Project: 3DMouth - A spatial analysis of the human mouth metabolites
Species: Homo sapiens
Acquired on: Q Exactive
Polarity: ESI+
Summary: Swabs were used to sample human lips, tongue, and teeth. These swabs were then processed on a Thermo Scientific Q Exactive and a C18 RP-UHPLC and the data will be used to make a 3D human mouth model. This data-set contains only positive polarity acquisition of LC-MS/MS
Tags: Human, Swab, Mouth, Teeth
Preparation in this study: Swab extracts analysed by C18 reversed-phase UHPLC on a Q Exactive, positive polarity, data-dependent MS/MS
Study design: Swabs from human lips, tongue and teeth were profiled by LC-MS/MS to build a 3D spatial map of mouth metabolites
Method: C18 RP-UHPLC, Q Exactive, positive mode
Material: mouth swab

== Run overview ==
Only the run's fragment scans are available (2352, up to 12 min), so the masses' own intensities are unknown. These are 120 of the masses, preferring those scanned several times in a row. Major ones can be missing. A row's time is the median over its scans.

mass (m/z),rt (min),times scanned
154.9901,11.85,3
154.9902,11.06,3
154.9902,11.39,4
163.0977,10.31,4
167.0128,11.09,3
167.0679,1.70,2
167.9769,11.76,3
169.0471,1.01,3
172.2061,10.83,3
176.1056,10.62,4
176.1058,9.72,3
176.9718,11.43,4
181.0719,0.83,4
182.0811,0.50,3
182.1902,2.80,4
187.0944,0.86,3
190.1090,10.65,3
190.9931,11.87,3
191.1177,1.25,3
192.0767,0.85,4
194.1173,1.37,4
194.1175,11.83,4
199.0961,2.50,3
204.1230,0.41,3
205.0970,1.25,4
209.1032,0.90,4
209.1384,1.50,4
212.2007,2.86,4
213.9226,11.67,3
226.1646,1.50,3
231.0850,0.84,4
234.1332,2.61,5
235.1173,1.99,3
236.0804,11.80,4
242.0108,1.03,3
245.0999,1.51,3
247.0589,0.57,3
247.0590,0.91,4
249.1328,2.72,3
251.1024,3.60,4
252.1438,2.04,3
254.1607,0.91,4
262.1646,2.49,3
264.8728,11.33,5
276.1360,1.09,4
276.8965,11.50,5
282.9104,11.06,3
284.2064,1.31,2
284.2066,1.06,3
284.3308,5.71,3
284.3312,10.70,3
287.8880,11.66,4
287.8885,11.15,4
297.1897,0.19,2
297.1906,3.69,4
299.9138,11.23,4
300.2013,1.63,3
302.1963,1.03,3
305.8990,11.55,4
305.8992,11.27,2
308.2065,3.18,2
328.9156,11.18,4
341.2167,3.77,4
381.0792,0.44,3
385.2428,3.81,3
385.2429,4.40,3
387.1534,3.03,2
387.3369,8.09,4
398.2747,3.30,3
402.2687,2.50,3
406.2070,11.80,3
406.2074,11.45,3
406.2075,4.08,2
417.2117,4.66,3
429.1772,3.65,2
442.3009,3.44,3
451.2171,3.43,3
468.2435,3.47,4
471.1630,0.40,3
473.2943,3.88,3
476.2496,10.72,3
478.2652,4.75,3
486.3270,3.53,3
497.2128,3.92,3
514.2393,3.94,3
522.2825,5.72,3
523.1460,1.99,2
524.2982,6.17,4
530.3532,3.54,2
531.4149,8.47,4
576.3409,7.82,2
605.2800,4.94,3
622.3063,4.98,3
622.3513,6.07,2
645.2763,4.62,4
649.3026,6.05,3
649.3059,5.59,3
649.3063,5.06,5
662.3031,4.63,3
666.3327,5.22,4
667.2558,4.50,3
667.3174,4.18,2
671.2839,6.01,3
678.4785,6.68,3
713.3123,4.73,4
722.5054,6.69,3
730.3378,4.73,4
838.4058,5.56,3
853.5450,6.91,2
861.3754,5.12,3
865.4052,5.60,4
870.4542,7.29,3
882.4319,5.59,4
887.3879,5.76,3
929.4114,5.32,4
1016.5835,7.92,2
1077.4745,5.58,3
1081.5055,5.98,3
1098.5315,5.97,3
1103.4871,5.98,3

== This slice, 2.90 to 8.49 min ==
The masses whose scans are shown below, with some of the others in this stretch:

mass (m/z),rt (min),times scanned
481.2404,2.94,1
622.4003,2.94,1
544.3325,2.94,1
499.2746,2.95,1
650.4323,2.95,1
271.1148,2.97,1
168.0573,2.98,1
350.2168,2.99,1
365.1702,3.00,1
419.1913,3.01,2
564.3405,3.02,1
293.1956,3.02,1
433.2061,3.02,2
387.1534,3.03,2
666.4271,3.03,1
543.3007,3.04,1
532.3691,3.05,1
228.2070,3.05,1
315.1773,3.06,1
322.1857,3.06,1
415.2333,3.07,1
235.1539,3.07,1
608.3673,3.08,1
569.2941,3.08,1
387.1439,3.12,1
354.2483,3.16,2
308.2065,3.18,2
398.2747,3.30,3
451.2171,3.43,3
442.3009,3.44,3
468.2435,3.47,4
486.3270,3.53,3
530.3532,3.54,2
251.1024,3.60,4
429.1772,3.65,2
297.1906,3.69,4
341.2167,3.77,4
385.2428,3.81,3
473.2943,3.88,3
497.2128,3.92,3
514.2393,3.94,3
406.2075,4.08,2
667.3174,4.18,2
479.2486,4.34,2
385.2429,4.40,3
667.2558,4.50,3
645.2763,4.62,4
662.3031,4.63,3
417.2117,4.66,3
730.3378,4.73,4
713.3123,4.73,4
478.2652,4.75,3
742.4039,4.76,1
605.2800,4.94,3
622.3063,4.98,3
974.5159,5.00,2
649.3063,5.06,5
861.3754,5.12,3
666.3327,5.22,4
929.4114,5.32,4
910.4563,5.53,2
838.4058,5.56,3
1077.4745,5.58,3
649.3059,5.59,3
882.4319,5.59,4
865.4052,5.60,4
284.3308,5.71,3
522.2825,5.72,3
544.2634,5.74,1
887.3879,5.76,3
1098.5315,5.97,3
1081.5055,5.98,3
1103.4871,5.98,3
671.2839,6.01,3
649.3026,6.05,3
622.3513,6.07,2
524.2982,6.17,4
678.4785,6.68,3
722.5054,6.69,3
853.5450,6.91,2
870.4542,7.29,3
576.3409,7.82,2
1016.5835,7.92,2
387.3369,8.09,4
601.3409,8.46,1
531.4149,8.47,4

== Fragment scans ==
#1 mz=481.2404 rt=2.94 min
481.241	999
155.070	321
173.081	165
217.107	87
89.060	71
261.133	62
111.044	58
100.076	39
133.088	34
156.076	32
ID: Small ions: 89.060 C4H9O2+. Commonly read as 89.060 (polyethylene glycol unit), though other structures fit.

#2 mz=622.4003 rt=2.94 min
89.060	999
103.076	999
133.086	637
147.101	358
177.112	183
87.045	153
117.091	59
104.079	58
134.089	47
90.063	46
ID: [M+NH4]+ of C27H56O14; best candidate, uncertain: COCCOCCOCCOCCOCCOCCOCCOCCOCCOCCOCCOCCOCCO. (p = 0.65). Likely class: Organooxygen compounds.
Annotated peaks: 177.112 C8H17O4+; 147.101 C7H15O3+; 133.086 C6H13O3+; 117.091 C6H13O2+; 103.076 C5H11O2+; 89.060 C4H9O2+; 87.045 C4H7O2+
Chance of each structure for C27H56O14 [M+NH4]+: COCCOCCOCCOCCOCCOCCOCCOCCOCCOCCOCCOCCOCCO, p=65%; other, p=35%

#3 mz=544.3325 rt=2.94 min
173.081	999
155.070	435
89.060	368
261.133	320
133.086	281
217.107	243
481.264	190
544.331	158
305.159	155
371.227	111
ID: Tentatively CCOCCOCCOCCOCCOCCOCCOCCOCCOC(=O)CCCCC(=O)O or a related isomer (C24H46O12, [M+NH4]+). (p = 0.51).
Annotated peaks: 544.331 C24H50NO12+ precursor; 481.264 C22H41O11+; 371.227 C16H35O9+; 261.133 C12H21O6+; 217.107 C10H17O5+; 133.086 C6H13O3+; 89.060 C4H9O2+
Chance of each structure for C24H46O12 [M+NH4]+: CCOCCOCCOCCOCCOCCOCCOCCOCCOC(=O)CCCCC(=O)O, p=37%; other, p=63%

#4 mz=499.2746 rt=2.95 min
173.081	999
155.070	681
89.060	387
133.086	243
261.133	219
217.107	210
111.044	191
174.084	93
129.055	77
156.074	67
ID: Tentatively O=C(O)CCCCC(=O)OCCOCCOCCOCCOCCOCCOCCOCCO or a related isomer (C22H42O12, [M+H]+). (p = 0.51).
Annotated peaks: 261.133 C12H21O6+; 217.107 C10H17O5+; 133.086 C6H13O3+; 129.055 C6H9O3+; 111.044 C6H7O2+; 89.060 C4H9O2+
Chance of each structure for C22H42O12 [M+H]+: O=C(O)CCCCC(=O)OCCOCCOCCOCCOCCOCCOCCOCCO, p=40%; O=C(CCCCC(=O)OCCOCCOCCOCCO)OCCOCCOCCOCCO, p=4%; other, p=56%

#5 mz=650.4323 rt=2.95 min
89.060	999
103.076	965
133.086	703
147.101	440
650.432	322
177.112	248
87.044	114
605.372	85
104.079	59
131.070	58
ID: Likely formula C29H60O14 ([M+NH4]+, ion C29H64NO14+). (p = 0.86). Likely class: Organooxygen compounds.
Annotated peaks: 650.432 C29H64NO14+ precursor; 605.372 C27H57O14+ (C2H7N lost); 177.112 C8H17O4+; 147.101 C7H15O3+; 133.086 C6H13O3+; 131.070 C6H11O3+; 103.076 C5H11O2+; 89.060 C4H9O2+; 87.044 C4H7O2+

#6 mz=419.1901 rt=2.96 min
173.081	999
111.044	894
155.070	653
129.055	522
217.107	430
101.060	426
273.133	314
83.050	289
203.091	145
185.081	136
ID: Likely formula C19H30O10 ([M+H]+, ion C19H31O10+). (p = 0.77).
Annotated peaks: 273.133 C13H21O6+; 217.107 C10H17O5+; 203.091 C9H15O5+; 185.081 C9H13O4+; 129.055 C6H9O3+; 111.044 C6H7O2+; 101.060 C5H9O2+; 83.050 C5H7O+

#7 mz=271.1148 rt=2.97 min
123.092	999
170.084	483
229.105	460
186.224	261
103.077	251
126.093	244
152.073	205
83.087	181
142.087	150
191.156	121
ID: Precursor loses C2H2O to 229.105. Small ions: 123.092 C7H11N2+, 103.077 C5H11O2+, 83.087 C6H11+.

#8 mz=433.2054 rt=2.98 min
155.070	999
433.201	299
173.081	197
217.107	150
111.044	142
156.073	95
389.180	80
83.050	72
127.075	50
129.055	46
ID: [M+H]+ of C20H32O10; best candidate, uncertain: 1,4,7,14,17,20-hexaoxacyclohexacosane-8,13,21,26-tetrone, O=C1CCCCC(=O)OCCOCCOC(=O)CCCCC(=O)OCCOCCO1. (p = 0.67). Likely class: Carboxylic acids and derivatives.
Annotated peaks: 389.180 C18H29O9+ (C2H4O lost); 217.107 C10H17O5+; 129.055 C6H9O3+; 127.075 C7H11O2+; 111.044 C6H7O2+; 83.050 C5H7O+
Chance of each structure for C20H32O10 [M+H]+: 1,4,7,14,17,20-hexaoxacyclohexacosane-8,13,21,26-tetrone, O=C1CCCCC(=O)OCCOCCOC(=O)CCCCC(=O)OCCOCCO1, p=67%; other, p=33%

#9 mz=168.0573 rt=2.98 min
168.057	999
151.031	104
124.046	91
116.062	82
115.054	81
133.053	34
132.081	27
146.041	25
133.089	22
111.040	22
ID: Tentative composition C9H11ClN+. May be an in-source fragment.

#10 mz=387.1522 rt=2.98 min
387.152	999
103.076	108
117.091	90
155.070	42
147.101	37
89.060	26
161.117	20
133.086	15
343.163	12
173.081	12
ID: Tentative composition C18H24N2NaO6+. Another ion of the same compound would help confirm this. (p = 0.67).
Annotated peaks: 387.152 C18H24N2NaO6+ precursor; 343.163 C17H24N2NaO4+ (CO2 lost); 161.117 C8H17O3+; 147.101 C7H15O3+; 133.086 C6H13O3+; 117.091 C6H13O2+; 103.076 C5H11O2+; 89.060 C4H9O2+

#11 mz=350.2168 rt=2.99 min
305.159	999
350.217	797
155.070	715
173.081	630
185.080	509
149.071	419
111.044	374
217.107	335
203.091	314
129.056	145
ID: Tentative formulas, best first: C16H32NO7+, score 0.62. If C16H32NO7+: peaks explained: 305.159 C14H25O7+, 217.107 C10H17O5+, 203.091 C9H15O5+, 185.080 C9H13O4+, 129.056 C6H9O3+, 111.044 C6H7O2+. Precursor loses C2H7N to 305.159.

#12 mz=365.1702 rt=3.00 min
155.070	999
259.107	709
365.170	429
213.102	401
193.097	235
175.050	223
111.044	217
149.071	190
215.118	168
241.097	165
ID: Likely formula C18H24N2O6 ([M+H]+, ion C18H25N2O6+). (p = 0.89).
Annotated peaks: 365.170 C18H25N2O6+ precursor; 259.107 C14H15N2O3+; 241.097 C11H15NO5+•; 215.118 C13H15N2O+; 213.102 C13H13N2O+; 193.097 C10H13N2O2+; 175.050 C9H7N2O2+; 149.071 C8H9N2O+; 111.044 C6H7O2+

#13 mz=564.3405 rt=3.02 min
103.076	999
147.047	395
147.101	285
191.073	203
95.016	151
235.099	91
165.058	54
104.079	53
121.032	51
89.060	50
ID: Tentative composition C24H54NO11S+. (p = 0.86).
Annotated peaks: 235.099 C10H19O4S+; 191.073 C8H15O3S+; 165.058 C6H13O3S+; 147.101 C7H15O3+; 147.047 C6H11O2S+; 121.032 C4H9O2S+; 103.076 C5H11O2+; 95.016 C2H7O2S+; 89.060 C4H9O2+

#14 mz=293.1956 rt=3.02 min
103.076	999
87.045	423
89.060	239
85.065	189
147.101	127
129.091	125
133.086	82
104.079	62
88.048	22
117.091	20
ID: Likely formula C14H28O6 ([M+H]+, ion C14H29O6+). (p = 0.84).
Annotated peaks: 147.101 C7H15O3+; 133.086 C6H13O3+; 129.091 C7H13O2+; 103.076 C5H11O2+; 89.060 C4H9O2+; 87.045 C4H7O2+; 85.065 C5H9O+
Chance of each structure for C14H28O6 [M+H]+: C=CCOCCOCCOCCOCCOCCOC, p=47%; 2,12-dimethyl-1,4,7,10,13,16-hexaoxacyclooctadecane, CC1COCCOCCOCC(C)OCCOCCO1, p=3%; other, p=50%

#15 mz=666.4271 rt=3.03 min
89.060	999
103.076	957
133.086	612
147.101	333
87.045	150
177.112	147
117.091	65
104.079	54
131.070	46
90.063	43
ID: Likely COCCOCCOCCOCCOCCOCCOCCOCCOCCOCCOCCOCCOCCOCCO (C29H60O15, [M+NH4]+). (p = 0.72). Likely class: Organooxygen compounds.
Annotated peaks: 177.112 C8H17O4+; 147.101 C7H15O3+ (*CCOCCOCCOC); 133.086 C6H13O3+; 131.070 C6H11O3+; 117.091 C6H13O2+; 103.076 C5H11O2+ (*CCOCCOC); 89.060 C4H9O2+; 87.045 C4H7O2+
Chance of each structure for C29H60O15 [M+NH4]+: COCCOCCOCCOCCOCCOCCOCCOCCOCCOCCOCCOCCOCCOCCO, p=72%; other, p=28%

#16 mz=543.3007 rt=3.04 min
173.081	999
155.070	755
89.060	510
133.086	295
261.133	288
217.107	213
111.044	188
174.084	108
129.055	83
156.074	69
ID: [M+H]+ of C24H46O13; best candidate, uncertain: O=C(O)CCCCC(=O)OCCOCCOCCOCCOCCOCCOCCOCCOCCO. (p = 0.52). Likely class: Hydroxy acids and derivatives.
Annotated peaks: 261.133 C12H21O6+; 217.107 C10H17O5+; 133.086 C6H13O3+; 129.055 C6H9O3+; 111.044 C6H7O2+; 89.060 C4H9O2+
Chance of each structure for C24H46O13 [M+H]+: O=C(O)CCCCC(=O)OCCOCCOCCOCCOCCOCCOCCOCCOCCO, p=52%; other, p=48%

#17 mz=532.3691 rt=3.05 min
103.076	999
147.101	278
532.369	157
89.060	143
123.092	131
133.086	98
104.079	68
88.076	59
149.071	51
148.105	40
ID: Tentative composition C24H54NO11+. (p = 0.54).
Annotated peaks: 532.369 C24H54NO11+ precursor; 147.101 C7H15O3+; 133.086 C6H13O3+; 103.076 C5H11O2+; 89.060 C4H9O2+
Chance of each structure for C24H50O11 [M+NH4]+: COCCOCCOCCOCCOCCOCCOCCOCCOCCOCCOC(C)C, p=38%; other, p=62%

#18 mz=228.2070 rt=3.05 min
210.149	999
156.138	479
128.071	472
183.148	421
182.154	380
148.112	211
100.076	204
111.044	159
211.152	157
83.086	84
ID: Tentative composition C12H26N3O+. This scan alone may not settle the call. Some main peaks are unassigned, so the spectrum may be mixed.

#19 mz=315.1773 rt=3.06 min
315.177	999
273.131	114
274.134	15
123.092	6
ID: Appears at about the same time as scan 14, and together they fit one molecule, C14H28O6, as [M+H]+ there and [M+Na]+ here. That would make the ion C14H28NaO6+.
Annotated peaks: 315.177 C14H28NaO6+ precursor; 273.131 C11H22NaO6+ (C3H6 lost)

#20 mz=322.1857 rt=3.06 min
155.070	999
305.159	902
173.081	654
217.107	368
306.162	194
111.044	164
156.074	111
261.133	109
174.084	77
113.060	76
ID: [M+NH4]+ of C14H24O7; best candidate, uncertain: 1,4,7,10,13-pentaoxacyclononadecane-14,19-dione, O=C1CCCCC(=O)OCCOCCOCCOCCO1. (p = 0.52).
Annotated peaks: 305.159 C14H25O7+ (NH3 lost); 261.133 C12H21O6+ (C2H7NO lost); 217.107 C10H17O5+; 113.060 C6H9O2+; 111.044 C6H7O2+
Chance of each structure for C14H24O7 [M+NH4]+: 1,4,7,10,13-pentaoxacyclononadecane-14,19-dione, O=C1CCCCC(=O)OCCOCCOCCOCCO1, p=52%; other, p=48%

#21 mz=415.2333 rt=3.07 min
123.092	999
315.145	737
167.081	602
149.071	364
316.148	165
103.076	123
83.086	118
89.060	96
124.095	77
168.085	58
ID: Tentative composition C22H31N4O4+. (p = 0.78).
Annotated peaks: 315.145 C16H19N4O3+; 167.081 C8H11N2O2+; 149.071 C8H9N2O+; 123.092 C7H11N2+; 103.076 C5H11O2+; 83.086 C6H11+

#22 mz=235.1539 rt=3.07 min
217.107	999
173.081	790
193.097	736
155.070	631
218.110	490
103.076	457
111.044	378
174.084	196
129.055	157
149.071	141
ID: Unassigned.

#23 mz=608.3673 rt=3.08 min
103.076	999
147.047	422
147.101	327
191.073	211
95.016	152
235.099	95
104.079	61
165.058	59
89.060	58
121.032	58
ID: Tentative composition C26H58NO12S+. (p = 0.85).
Annotated peaks: 235.099 C10H19O4S+; 191.073 C8H15O3S+; 147.101 C7H15O3+; 147.047 C6H11O2S+; 121.032 C4H9O2S+; 103.076 C5H11O2+; 95.016 C2H7O2S+; 89.060 C4H9O2+

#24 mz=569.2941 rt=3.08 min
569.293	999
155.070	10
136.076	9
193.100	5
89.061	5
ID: Tentative composition C24H50NaO11S+. Another ion of the same compound would help confirm this. (p = 0.80).
Annotated peaks: 569.293 C24H50NaO11S+ precursor; 89.061 C4H9O2+

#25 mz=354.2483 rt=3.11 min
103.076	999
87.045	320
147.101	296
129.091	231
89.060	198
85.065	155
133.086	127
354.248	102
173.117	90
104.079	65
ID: Likely formula C16H32O7 ([M+NH4]+, ion C16H36NO7+). (p = 0.88). Likely class: Organooxygen compounds.
Annotated peaks: 354.248 C16H36NO7+ precursor; 173.117 C9H17O3+; 147.101 C7H15O3+; 133.086 C6H13O3+; 129.091 C7H13O2+; 103.076 C5H11O2+; 89.060 C4H9O2+; 87.045 C4H7O2+; 85.065 C5H9O+

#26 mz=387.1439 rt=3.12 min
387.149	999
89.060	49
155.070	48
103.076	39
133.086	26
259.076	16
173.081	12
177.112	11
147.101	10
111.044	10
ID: Small ions: 89.060 C4H9O2+. Commonly read as 89.060 (polyethylene glycol unit), though other structures fit.

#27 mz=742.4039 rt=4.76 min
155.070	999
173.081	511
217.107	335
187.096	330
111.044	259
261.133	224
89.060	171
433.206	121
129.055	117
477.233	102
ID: Tentative formulas, best first: C37H60NO14+, score 0.10. Small ions: 89.060 C4H9O2+. Commonly read as 89.060 (polyethylene glycol unit), though other structures fit.

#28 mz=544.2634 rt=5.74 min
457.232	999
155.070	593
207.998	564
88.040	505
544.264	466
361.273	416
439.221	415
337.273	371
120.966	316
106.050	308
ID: Tentative composition C24H44NNaO9P+. (p = 0.88). Likely class: Glycerophospholipids. Another ion of the same compound would help confirm this.
Annotated peaks: 544.264 C24H44NNaO9P+ precursor; 439.221 C21H37NaO6P+; 207.998 C3H8NNaO6P+; 106.050 C3H8NO3+; 88.040 C3H6NO2+

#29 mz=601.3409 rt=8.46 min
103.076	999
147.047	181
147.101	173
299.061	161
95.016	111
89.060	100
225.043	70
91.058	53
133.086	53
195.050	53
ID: Tentative formulas, best first: C31H53O9S+, score 0.16. Small ions: 89.060 C4H9O2+.

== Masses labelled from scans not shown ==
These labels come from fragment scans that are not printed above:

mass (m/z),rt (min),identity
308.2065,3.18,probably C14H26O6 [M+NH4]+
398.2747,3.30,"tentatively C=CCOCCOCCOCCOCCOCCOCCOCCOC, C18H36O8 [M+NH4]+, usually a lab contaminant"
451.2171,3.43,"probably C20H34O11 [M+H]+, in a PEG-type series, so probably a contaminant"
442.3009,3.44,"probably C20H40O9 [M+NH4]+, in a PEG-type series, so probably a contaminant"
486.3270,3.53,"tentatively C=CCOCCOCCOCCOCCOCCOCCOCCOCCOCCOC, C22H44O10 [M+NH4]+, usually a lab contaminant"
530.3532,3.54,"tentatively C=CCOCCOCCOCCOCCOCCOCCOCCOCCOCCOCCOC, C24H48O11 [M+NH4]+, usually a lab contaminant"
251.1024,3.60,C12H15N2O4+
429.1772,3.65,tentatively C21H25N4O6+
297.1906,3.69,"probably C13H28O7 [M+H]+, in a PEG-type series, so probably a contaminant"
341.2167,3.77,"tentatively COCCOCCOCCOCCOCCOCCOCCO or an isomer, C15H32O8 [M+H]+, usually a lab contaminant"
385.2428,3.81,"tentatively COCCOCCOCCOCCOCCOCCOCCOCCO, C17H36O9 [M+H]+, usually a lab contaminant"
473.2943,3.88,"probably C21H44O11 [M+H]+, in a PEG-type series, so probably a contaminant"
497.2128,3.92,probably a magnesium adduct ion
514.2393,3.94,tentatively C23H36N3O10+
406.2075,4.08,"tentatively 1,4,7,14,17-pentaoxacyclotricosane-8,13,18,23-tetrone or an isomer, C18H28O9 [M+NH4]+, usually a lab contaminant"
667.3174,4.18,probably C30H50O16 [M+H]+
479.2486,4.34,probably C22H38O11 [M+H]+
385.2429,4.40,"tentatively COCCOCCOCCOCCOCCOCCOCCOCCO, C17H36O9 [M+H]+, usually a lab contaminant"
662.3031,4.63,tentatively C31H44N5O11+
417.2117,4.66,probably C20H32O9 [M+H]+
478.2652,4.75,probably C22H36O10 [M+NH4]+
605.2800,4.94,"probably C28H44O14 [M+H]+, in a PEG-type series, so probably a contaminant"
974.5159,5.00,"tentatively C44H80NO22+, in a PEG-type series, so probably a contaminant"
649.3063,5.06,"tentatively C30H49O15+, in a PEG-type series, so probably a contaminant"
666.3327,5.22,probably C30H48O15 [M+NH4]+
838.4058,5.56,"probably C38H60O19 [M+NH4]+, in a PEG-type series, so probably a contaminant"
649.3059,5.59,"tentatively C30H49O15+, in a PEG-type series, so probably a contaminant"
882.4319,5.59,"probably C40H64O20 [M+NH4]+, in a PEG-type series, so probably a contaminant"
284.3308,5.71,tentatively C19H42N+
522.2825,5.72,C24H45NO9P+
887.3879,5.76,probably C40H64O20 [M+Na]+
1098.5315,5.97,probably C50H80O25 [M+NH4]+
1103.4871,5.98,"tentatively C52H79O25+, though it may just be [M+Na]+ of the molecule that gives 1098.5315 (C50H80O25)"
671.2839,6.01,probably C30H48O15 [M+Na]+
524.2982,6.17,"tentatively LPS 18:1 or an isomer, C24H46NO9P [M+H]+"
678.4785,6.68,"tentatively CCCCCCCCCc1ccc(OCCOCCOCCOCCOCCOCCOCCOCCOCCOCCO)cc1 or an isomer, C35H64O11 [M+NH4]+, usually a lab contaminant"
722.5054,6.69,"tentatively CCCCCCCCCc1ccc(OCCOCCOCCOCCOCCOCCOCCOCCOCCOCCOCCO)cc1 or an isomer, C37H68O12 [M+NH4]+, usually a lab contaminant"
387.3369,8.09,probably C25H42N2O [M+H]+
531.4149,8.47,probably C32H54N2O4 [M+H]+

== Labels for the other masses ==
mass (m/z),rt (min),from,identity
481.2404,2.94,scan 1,unlabelled
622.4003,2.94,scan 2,"tentatively COCCOCCOCCOCCOCCOCCOCCOCCOCCOCCOCCOCCOCCO, C27H56O14 [M+NH4]+, usually a lab contaminant"
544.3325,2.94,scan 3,"tentatively CCOCCOCCOCCOCCOCCOCCOCCOCCOC(=O)CCCCC(=O)O or an isomer, C24H46O12 [M+NH4]+, usually a lab contaminant"
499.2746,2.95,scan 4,"tentatively O=C(O)CCCCC(=O)OCCOCCOCCOCCOCCOCCOCCOCCO or an isomer, C22H42O12 [M+H]+, usually a lab contaminant"
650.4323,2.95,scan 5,"probably C29H60O14 [M+NH4]+, in a PEG-type series, so probably a contaminant"
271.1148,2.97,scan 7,unlabelled
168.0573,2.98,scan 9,tentatively C9H11ClN+
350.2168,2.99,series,"likely an ethoxylated polymer, in a series 44.026 Da apart in neutral mass"
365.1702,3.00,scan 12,probably C18H24N2O6 [M+H]+
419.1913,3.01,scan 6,probably C19H30O10 [M+H]+
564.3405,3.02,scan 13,"tentatively C24H54NO11S+, in a PEG-type series, so probably a contaminant"
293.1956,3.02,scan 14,"probably C14H28O6 [M+H]+, in a PEG-type series, so probably a contaminant"
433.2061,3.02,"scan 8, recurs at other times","tentatively 1,4,7,14,17,20-hexaoxacyclohexacosane-8,13,21,26-tetrone, C20H32O10 [M+H]+, usually a lab contaminant (perhaps background, or a peak's tail)"
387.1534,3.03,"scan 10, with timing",probably [M+Na]+ of the molecule that gives 365.1702 (C18H24N2O6)
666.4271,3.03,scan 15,"likely COCCOCCOCCOCCOCCOCCOCCOCCOCCOCCOCCOCCOCCOCCO, C29H60O15 [M+NH4]+, usually a lab contaminant"
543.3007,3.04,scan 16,"tentatively O=C(O)CCCCC(=O)OCCOCCOCCOCCOCCOCCOCCOCCOCCO, C24H46O13 [M+H]+, usually a lab contaminant"
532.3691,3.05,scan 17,"tentatively C24H54NO11+, in a PEG-type series, so probably a contaminant"
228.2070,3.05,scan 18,tentatively C12H26N3O+ (the spectrum may be mixed)
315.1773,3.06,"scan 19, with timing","probably [M+Na]+ of the molecule that gives 293.1956 (C14H28O6), in a PEG-type series, so probably a contaminant"
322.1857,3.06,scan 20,"tentatively 1,4,7,10,13-pentaoxacyclononadecane-14,19-dione, C14H24O7 [M+NH4]+, usually a lab contaminant"
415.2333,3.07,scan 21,tentatively C22H31N4O4+
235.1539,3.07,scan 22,unlabelled
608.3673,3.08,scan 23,"tentatively C26H58NO12S+, in a PEG-type series, so probably a contaminant"
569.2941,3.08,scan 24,tentatively C24H50NaO11S+
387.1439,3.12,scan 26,unlabelled
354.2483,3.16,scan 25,"probably C16H32O7 [M+NH4]+, in a PEG-type series, so probably a contaminant"
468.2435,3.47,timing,"probably [M+NH4]+ of the molecule that gives 451.2171 (C20H34O11), in a PEG-type series, so probably a contaminant"
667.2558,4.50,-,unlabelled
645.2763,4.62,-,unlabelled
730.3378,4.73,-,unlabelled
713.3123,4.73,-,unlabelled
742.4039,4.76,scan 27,unlabelled
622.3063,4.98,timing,"probably [M+NH4]+ of the molecule that gives 605.2800 (C28H44O14), in a PEG-type series, so probably a contaminant"
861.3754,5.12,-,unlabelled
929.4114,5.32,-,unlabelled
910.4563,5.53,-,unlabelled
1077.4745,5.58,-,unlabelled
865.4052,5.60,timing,"probably [M+H]+ of the molecule that gives 882.4319 (C40H64O20), in a PEG-type series, so probably a contaminant"
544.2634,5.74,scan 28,tentatively C24H44NNaO9P+
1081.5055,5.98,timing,probably [M+H]+ of the molecule that gives 1098.5315 (C50H80O25)
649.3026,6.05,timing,probably [M+H]+ of the molecule that gives 671.2839 (C30H48O15)
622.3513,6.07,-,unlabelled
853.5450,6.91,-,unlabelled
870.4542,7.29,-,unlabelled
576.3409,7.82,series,"likely an ethoxylated polymer, in a series 44.026 Da apart in neutral mass"
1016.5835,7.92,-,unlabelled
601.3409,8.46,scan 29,unlabelled

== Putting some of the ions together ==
- At 3.00 min, 2 masses probably come from one molecule, C18H24N2O6: 365.1702 [M+H]+ and 387.1534 [M+Na]+.
- At 3.02 min, 2 masses probably come from one molecule, C14H28O6, in a PEG-type series, so probably a contaminant: 293.1956 [M+H]+ and 315.1773 [M+Na]+.
- At 3.43 min, 2 masses probably come from one molecule, C20H34O11, in a PEG-type series, so probably a contaminant: 451.2171 [M+H]+ and 468.2435 [M+NH4]+.
- At 4.94 min, 2 masses probably come from one molecule, C28H44O14, in a PEG-type series, so probably a contaminant: 605.2800 [M+H]+ and 622.3063 [M+NH4]+.
- At 5.59 min, 2 masses probably come from one molecule, C40H64O20, in a PEG-type series, so probably a contaminant: 882.4319 [M+NH4]+ and 865.4052 [M+H]+.
- At 5.97 min, 2 masses probably come from one molecule, C50H80O25: 1098.5315 [M+NH4]+ and 1081.5055 [M+H]+.
- At 6.01 min, 2 masses probably come from one molecule, C30H48O15: 671.2839 [M+Na]+ and 649.3026 [M+H]+.